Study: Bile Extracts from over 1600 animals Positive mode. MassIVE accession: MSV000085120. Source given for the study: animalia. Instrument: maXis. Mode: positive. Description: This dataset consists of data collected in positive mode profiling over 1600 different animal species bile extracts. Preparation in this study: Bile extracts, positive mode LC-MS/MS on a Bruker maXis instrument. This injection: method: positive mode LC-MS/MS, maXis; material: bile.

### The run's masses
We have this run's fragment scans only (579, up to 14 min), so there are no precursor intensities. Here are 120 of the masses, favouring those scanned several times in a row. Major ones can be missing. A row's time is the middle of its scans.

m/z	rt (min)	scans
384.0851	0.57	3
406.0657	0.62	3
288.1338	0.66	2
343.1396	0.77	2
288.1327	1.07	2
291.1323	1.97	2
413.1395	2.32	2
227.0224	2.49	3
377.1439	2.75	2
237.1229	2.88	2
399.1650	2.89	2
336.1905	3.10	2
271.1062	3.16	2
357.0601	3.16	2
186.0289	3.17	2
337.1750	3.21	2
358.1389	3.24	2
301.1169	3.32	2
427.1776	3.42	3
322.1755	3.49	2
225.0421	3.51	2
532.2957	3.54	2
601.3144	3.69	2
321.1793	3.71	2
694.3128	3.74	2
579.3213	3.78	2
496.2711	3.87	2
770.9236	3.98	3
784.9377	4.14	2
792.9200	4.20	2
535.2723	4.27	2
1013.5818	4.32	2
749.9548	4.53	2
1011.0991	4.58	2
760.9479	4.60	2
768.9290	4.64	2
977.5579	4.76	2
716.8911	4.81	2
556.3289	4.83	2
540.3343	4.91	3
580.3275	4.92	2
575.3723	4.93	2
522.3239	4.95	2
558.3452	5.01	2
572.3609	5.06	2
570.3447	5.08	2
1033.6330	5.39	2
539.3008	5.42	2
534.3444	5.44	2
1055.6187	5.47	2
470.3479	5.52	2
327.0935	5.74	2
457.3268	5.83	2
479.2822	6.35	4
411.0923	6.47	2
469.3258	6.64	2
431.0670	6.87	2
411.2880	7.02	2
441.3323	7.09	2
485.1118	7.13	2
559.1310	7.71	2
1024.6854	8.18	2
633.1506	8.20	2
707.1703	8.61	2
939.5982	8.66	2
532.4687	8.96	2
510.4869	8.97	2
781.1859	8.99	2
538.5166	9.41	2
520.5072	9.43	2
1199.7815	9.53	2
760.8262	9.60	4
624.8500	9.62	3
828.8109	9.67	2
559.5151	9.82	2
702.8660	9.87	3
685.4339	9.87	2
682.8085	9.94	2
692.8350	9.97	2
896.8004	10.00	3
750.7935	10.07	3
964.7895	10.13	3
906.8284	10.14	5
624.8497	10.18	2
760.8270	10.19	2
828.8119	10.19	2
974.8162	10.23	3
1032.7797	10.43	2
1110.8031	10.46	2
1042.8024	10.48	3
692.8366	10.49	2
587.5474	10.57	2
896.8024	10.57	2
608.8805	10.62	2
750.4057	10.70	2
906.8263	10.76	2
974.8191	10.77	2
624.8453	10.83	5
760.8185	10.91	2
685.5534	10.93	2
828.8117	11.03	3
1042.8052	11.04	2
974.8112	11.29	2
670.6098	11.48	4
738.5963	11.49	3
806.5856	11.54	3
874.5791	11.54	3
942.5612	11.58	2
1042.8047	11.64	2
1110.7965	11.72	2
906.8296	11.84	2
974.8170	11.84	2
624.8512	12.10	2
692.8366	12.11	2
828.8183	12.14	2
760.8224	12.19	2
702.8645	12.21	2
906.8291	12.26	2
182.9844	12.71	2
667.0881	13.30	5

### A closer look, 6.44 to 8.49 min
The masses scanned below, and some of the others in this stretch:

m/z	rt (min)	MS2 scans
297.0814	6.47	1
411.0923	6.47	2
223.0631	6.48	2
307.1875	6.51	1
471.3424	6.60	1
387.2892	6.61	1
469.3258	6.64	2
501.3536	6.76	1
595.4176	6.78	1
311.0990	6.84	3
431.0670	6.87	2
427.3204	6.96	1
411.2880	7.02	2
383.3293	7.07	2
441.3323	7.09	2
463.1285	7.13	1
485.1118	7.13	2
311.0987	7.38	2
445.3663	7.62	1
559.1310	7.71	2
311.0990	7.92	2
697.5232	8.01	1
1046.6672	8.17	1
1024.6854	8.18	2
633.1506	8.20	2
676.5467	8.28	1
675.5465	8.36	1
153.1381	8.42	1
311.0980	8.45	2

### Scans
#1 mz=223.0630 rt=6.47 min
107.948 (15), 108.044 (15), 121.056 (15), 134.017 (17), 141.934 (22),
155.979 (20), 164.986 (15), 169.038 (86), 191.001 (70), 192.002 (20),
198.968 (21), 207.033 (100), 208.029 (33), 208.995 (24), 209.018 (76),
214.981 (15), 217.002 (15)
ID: Likely metal adduct ion. Confidence 0.67.

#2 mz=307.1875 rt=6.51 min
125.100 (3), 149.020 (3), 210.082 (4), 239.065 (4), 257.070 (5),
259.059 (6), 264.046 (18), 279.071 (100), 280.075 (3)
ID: Tentative composition C16H28NaO4+. This ion alone may not settle the call. Some main peaks are unassigned, so the spectrum may be mixed.

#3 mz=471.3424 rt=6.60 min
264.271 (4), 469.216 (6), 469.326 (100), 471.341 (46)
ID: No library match. Formula candidates: C25H47N2O6+ 0.19.

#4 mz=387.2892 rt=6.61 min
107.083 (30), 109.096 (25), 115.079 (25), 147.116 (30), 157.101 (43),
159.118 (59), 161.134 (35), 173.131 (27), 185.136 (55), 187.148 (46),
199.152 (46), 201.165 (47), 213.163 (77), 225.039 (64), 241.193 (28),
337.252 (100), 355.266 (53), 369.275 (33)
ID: The ion is C25H39O3+.

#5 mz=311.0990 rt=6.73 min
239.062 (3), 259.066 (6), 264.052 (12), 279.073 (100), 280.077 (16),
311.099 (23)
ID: Tentatively COC(=O)c1cccnc1Nc1cccc(C(F)(F)F)c1C (C15H13F3N2O2, [M+H]+). Confidence 0.54.
Structure candidates for C15H13F3N2O2 [M+H]+, most likely first: 54% COC(=O)c1cccnc1Nc1cccc(C(F)(F)F)c1C | 46% something else
Peak formulas, by exact mass: m/z 311.099 C15H14F3N2O2+ precursor | m/z 279.073 C14H10F3N2O+ | m/z 259.066 C14H9F2N2O+

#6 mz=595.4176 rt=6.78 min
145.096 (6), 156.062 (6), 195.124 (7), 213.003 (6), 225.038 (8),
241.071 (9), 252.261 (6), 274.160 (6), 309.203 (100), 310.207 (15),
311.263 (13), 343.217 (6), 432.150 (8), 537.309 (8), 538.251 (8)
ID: Tentative composition C32H60NaO8+. A better scan would help confirm this. Confidence 0.77.
Peak formulas, by exact mass: m/z 241.071 C11H13O6+

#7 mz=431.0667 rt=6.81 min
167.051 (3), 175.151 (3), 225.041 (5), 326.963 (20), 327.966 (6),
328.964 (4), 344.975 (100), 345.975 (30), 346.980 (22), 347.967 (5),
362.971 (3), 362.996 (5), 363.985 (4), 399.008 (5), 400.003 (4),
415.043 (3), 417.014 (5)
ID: Likely inorganic or metal-containing ion. Confidence 0.80.

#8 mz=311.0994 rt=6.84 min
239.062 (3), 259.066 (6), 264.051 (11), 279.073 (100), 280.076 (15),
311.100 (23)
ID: Tentatively COC(=O)c1cccnc1Nc1cccc(C(F)(F)F)c1C (C15H13F3N2O2, [M+H]+). Confidence 0.54.
Structure candidates for C15H13F3N2O2 [M+H]+, most likely first: 54% COC(=O)c1cccnc1Nc1cccc(C(F)(F)F)c1C | 46% something else
Peak formulas, by exact mass: m/z 311.100 C15H14F3N2O2+ precursor | m/z 279.073 C14H10F3N2O+

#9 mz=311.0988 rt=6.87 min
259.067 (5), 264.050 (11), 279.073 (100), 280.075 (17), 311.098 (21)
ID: Tentatively COC(=O)c1cccnc1Nc1cccc(C(F)(F)F)c1C (C15H13F3N2O2, [M+H]+). Confidence 0.54.
Structure candidates for C15H13F3N2O2 [M+H]+, most likely first: 54% COC(=O)c1cccnc1Nc1cccc(C(F)(F)F)c1C | 46% something else
Peak formulas, by exact mass: m/z 311.098 C15H14F3N2O2+ precursor | m/z 279.073 C14H10F3N2O+

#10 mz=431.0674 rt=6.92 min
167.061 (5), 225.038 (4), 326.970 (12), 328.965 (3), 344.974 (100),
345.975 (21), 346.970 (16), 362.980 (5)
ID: Likely inorganic or metal-containing ion. Confidence 0.80.

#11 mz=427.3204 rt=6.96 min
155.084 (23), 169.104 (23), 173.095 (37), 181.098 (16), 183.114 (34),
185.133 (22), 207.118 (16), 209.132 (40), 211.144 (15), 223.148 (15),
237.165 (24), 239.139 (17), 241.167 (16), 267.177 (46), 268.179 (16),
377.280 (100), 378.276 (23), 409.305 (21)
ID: Tentative composition C28H43O3+. Confidence 0.78.
Peak formulas, by exact mass: m/z 377.280 C27H37O+ | m/z 267.177 C19H23O+ | m/z 237.165 C18H21+ | m/z 223.148 C17H19+ | m/z 209.132 C16H17+ | m/z 207.118 C16H15+ | m/z 185.133 C14H17+ | m/z 173.095 C12H13O+ | m/z 155.084 C12H11+

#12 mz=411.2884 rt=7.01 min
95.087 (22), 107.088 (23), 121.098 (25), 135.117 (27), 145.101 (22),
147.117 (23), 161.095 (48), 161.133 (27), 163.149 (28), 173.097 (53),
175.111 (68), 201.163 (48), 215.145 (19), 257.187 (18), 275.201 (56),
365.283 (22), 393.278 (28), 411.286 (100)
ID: Tentative composition C27H39O3+. A better scan would help confirm this. Confidence 0.77.
Peak formulas, by exact mass: m/z 411.286 C27H39O3+ precursor | m/z 393.278 C27H37O2+ | m/z 365.283 C26H37O+ | m/z 275.201 C18H27O2+ | m/z 201.163 C15H21+ | m/z 175.111 C12H15O+ | m/z 173.097 C12H13O+ | m/z 163.149 C12H19+ | m/z 161.133 C12H17+ | m/z 161.095 C11H13O+ | m/z 147.117 C11H15+ | m/z 145.101 C11H13+ | m/z 135.117 C10H15+ | m/z 95.087 C7H11+

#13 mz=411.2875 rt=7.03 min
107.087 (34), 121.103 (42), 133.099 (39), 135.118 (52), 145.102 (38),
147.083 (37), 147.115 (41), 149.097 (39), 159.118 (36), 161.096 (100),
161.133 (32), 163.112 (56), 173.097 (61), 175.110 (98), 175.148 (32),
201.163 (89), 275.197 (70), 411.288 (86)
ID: Tentative composition C27H39O3+. A better scan would help confirm this. Confidence 0.77.
Peak formulas, by exact mass: m/z 411.288 C27H39O3+ precursor | m/z 201.163 C15H21+ | m/z 175.148 C13H19+ | m/z 175.110 C12H15O+ | m/z 173.097 C12H13O+ | m/z 163.112 C11H15O+ | m/z 161.133 C12H17+ | m/z 161.096 C11H13O+ | m/z 159.118 C12H15+ | m/z 147.115 C11H15+ | m/z 145.102 C11H13+ | m/z 135.118 C10H15+

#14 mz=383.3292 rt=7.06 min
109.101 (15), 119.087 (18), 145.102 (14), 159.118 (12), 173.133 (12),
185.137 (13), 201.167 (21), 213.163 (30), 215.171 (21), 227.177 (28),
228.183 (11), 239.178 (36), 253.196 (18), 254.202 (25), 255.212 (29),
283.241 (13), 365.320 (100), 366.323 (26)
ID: The ion is C27H43O+. Confidence 0.98.
Structure candidates, most likely first: 23% CC(C)=CCCC(C)C1CCC2C3C(O)CC4CC(O)CCC4(C)C3CC(O)C12C as [M+H-2H2O]+ | 14% CC(C)=CCCC(C)C1CC=C2C3=C(CCC21C)C1(C)CCC(O)CC1CC3 as [M+H]+ | 63% something else
Peak formulas, by exact mass: m/z 365.320 C27H41+ | m/z 283.241 C21H31+ | m/z 255.212 C19H27+ | m/z 253.196 C19H25+ | m/z 239.178 C18H23+ | m/z 227.177 C17H23+ | m/z 213.163 C16H21+ | m/z 173.133 C13H17+ | m/z 159.118 C12H15+ | m/z 145.102 C11H13+ | m/z 119.087 C9H11+ | m/z 109.101 C8H13+

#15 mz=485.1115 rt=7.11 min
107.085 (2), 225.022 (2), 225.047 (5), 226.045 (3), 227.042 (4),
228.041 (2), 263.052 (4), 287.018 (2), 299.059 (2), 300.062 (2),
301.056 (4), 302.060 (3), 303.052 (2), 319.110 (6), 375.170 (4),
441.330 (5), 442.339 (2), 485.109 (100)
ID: The ion is C23H21F3N2NaO3S+. This ion alone may not settle the call. Confidence 0.90.
Peak formulas, by exact mass: m/z 485.109 C23H21F3N2NaO3S+ precursor | m/z 287.018 C15H8FO3S+

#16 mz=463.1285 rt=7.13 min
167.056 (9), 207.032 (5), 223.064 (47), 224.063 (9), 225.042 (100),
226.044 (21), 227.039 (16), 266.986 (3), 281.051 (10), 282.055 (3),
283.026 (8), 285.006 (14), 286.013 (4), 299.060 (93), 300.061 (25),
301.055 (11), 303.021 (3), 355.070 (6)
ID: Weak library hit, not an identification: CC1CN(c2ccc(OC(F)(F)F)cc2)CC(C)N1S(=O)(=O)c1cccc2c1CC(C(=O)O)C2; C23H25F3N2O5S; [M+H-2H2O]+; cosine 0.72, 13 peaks. No confident formula.

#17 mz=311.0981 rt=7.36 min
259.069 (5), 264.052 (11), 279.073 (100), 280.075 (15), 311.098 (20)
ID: Tentatively COC(=O)c1cccnc1Nc1cccc(C(F)(F)F)c1C (C15H13F3N2O2, [M+H]+). Confidence 0.54.
Structure candidates for C15H13F3N2O2 [M+H]+, most likely first: 54% COC(=O)c1cccnc1Nc1cccc(C(F)(F)F)c1C | 46% something else
Peak formulas, by exact mass: m/z 311.098 C15H14F3N2O2+ precursor | m/z 279.073 C14H10F3N2O+

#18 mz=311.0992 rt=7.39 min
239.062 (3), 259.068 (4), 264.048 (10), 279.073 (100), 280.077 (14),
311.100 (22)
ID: Tentatively COC(=O)c1cccnc1Nc1cccc(C(F)(F)F)c1C (C15H13F3N2O2, [M+H]+). Confidence 0.54.
Structure candidates for C15H13F3N2O2 [M+H]+, most likely first: 54% COC(=O)c1cccnc1Nc1cccc(C(F)(F)F)c1C | 46% something else
Peak formulas, by exact mass: m/z 311.100 C15H14F3N2O2+ precursor | m/z 279.073 C14H10F3N2O+

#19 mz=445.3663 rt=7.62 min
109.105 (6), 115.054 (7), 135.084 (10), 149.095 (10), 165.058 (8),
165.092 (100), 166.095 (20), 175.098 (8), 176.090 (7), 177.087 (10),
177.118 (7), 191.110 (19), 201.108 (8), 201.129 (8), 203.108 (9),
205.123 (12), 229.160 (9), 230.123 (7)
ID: Ion C29H49O3+, likely [M+H]+ of C29H48O3; structure open. Confidence 0.73. Class: Prenol lipids.
Peak formulas, by exact mass: m/z 229.160 C16H21O+ | m/z 205.123 C13H17O2+ | m/z 203.108 C13H15O2+ | m/z 165.092 C10H13O2+ | m/z 149.095 C10H13O+ | m/z 115.054 C9H7+

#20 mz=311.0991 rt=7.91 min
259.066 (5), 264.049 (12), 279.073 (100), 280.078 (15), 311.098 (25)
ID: Tentatively COC(=O)c1cccnc1Nc1cccc(C(F)(F)F)c1C (C15H13F3N2O2, [M+H]+). Confidence 0.54.
Structure candidates for C15H13F3N2O2 [M+H]+, most likely first: 54% COC(=O)c1cccnc1Nc1cccc(C(F)(F)F)c1C | 46% something else
Peak formulas, by exact mass: m/z 311.098 C15H14F3N2O2+ precursor | m/z 279.073 C14H10F3N2O+ | m/z 259.066 C14H9F2N2O+

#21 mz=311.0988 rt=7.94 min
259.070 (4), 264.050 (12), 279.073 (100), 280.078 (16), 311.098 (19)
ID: Tentatively COC(=O)c1cccnc1Nc1cccc(C(F)(F)F)c1C (C15H13F3N2O2, [M+H]+). Confidence 0.54.
Structure candidates for C15H13F3N2O2 [M+H]+, most likely first: 54% COC(=O)c1cccnc1Nc1cccc(C(F)(F)F)c1C | 46% something else
Peak formulas, by exact mass: m/z 311.098 C15H14F3N2O2+ precursor | m/z 279.073 C14H10F3N2O+

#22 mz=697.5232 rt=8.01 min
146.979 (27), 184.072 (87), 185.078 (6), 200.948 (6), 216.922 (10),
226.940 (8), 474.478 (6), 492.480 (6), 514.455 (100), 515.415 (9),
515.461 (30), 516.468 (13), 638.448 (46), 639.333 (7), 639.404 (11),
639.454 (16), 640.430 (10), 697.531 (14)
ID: Ion C37H75N2NaO6P+, likely [M+Na]+ of C37H75N2O6P; structure open. Confidence 0.95.
Peak formulas, by exact mass: m/z 697.531 C37H75N2NaO6P+ precursor | m/z 638.448 C34H66NNaO6P+ | m/z 492.480 C32H62NO2+

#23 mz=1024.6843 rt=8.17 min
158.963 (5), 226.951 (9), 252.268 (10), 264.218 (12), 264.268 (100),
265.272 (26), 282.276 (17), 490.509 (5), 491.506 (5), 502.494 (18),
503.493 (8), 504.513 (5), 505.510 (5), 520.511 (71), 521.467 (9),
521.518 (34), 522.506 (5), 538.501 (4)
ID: Tentatively iGb3Cer d18:1/16:0, CCCCCCCCCCCCCC=CC(O)C(COC1OC(CO)C(OC2OC(CO)C(O)C(OC3OC(CO)C(O)C(O)C3O)C2O)C(O)C1O)NC(=O)CCCCCCCCCCCCCCC or a related isomer (C52H97NO18, [M+H]+). Some main peaks are unassigned, so the spectrum may be mixed.

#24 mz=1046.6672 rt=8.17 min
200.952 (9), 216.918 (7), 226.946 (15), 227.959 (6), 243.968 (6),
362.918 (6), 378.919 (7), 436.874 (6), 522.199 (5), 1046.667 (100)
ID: Comes out with scan 23, and together they fit one molecule, C52H97NO18, as [M+H]+ there and [M+Na]+ here. That would make the ion C52H97NNaO18+.

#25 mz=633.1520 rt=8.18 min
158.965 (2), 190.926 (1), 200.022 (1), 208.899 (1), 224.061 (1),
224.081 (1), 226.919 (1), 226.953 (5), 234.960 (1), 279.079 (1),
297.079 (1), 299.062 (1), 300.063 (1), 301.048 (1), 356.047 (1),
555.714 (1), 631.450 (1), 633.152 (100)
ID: Likely siloxane background ion. A better scan would help confirm this. Confidence 0.93.

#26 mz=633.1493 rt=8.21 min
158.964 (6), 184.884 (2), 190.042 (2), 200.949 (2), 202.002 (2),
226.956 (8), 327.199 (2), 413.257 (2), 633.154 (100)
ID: Likely siloxane background ion. A better scan would help confirm this. Confidence 0.93.

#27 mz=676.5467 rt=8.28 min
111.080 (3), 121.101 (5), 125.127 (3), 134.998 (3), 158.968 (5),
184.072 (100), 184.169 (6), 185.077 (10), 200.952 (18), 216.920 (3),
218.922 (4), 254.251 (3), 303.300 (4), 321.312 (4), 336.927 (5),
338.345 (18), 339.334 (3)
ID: Tentatively the lipid SM 32:1;O2 (C37H75N2O6P, [M+H]+). What was isolated is the M+1 isotope of that ion. Confidence 0.70.

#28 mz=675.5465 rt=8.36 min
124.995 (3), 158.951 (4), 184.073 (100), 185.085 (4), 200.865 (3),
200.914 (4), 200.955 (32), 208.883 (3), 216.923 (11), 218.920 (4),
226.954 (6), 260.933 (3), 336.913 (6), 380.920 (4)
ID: Likely the lipid SM 32:1;O2 (C37H75N2O6P, [M+H]+). Confidence 0.75.
Peak formulas, by exact mass: m/z 184.073 C5H15NO4P+

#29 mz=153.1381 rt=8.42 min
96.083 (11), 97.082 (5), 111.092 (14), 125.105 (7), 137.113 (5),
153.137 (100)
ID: The ion is C9H17N2+.

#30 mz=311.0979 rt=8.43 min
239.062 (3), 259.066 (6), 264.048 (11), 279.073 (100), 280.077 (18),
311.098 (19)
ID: Tentatively COC(=O)c1cccnc1Nc1cccc(C(F)(F)F)c1C (C15H13F3N2O2, [M+H]+). Confidence 0.54.
Structure candidates for C15H13F3N2O2 [M+H]+, most likely first: 54% COC(=O)c1cccnc1Nc1cccc(C(F)(F)F)c1C | 46% something else
Peak formulas, by exact mass: m/z 311.098 C15H14F3N2O2+ precursor | m/z 279.073 C14H10F3N2O+ | m/z 259.066 C14H9F2N2O+

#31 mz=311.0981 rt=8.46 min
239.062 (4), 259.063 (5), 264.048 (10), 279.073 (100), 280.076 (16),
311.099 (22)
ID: Tentatively COC(=O)c1cccnc1Nc1cccc(C(F)(F)F)c1C (C15H13F3N2O2, [M+H]+). Confidence 0.54.
Structure candidates for C15H13F3N2O2 [M+H]+, most likely first: 54% COC(=O)c1cccnc1Nc1cccc(C(F)(F)F)c1C | 46% something else
Peak formulas, by exact mass: m/z 311.099 C15H14F3N2O2+ precursor | m/z 279.073 C14H10F3N2O+ | m/z 239.062 C11H9F2N2O2+

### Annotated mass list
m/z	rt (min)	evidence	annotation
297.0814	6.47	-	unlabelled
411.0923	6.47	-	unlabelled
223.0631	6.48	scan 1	probably a metal adduct ion
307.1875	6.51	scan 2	tentatively C16H28NaO4+ (the spectrum may be mixed)
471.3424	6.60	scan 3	unlabelled
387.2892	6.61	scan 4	probably C25H39O3+
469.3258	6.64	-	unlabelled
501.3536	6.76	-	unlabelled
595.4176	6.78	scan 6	tentatively C32H60NaO8+
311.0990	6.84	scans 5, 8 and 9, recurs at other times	tentatively COC(=O)c1cccnc1Nc1cccc(C(F)(F)F)c1C, C15H13F3N2O2 [M+H]+ (perhaps background, or a peak's tail)
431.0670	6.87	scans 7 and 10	probably an inorganic or metal-containing ion
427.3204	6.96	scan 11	tentatively C28H43O3+
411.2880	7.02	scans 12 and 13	tentatively C27H39O3+
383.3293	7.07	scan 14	C27H43O+
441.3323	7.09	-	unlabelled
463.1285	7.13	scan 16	unlabelled
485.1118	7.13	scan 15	probably C23H21F3N2NaO3S+
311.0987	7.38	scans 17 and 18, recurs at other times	tentatively COC(=O)c1cccnc1Nc1cccc(C(F)(F)F)c1C, C15H13F3N2O2 [M+H]+ (perhaps background, or a peak's tail)
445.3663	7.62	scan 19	probably C29H48O3 [M+H]+
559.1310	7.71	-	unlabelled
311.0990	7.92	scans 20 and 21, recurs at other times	tentatively COC(=O)c1cccnc1Nc1cccc(C(F)(F)F)c1C, C15H13F3N2O2 [M+H]+ (perhaps background, or a peak's tail)
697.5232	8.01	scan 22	probably C37H75N2O6P [M+Na]+
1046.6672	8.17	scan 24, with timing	probably [M+Na]+ of the molecule that gives 1024.6854 (tentatively iGb3Cer d18:1/16:0 or an isomer)
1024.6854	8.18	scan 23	tentatively iGb3Cer d18:1/16:0 or an isomer, C52H97NO18 [M+H]+ (the spectrum may be mixed)
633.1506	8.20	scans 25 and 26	probably a siloxane background ion
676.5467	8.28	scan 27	perhaps an isotope peak of C37H76N2O6P+
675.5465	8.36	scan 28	likely SM 32:1;O2, C37H75N2O6P [M+H]+
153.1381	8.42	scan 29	probably C9H17N2+
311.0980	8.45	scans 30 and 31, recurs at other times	tentatively COC(=O)c1cccnc1Nc1cccc(C(F)(F)F)c1C, C15H13F3N2O2 [M+H]+ (perhaps background, or a peak's tail)

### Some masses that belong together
- At 8.18 min, 2 masses probably come from one molecule, tentatively iGb3Cer d18:1/16:0 or an isomer (C52H97NO18): 1024.6854 [M+H]+ and 1046.6672 [M+Na]+.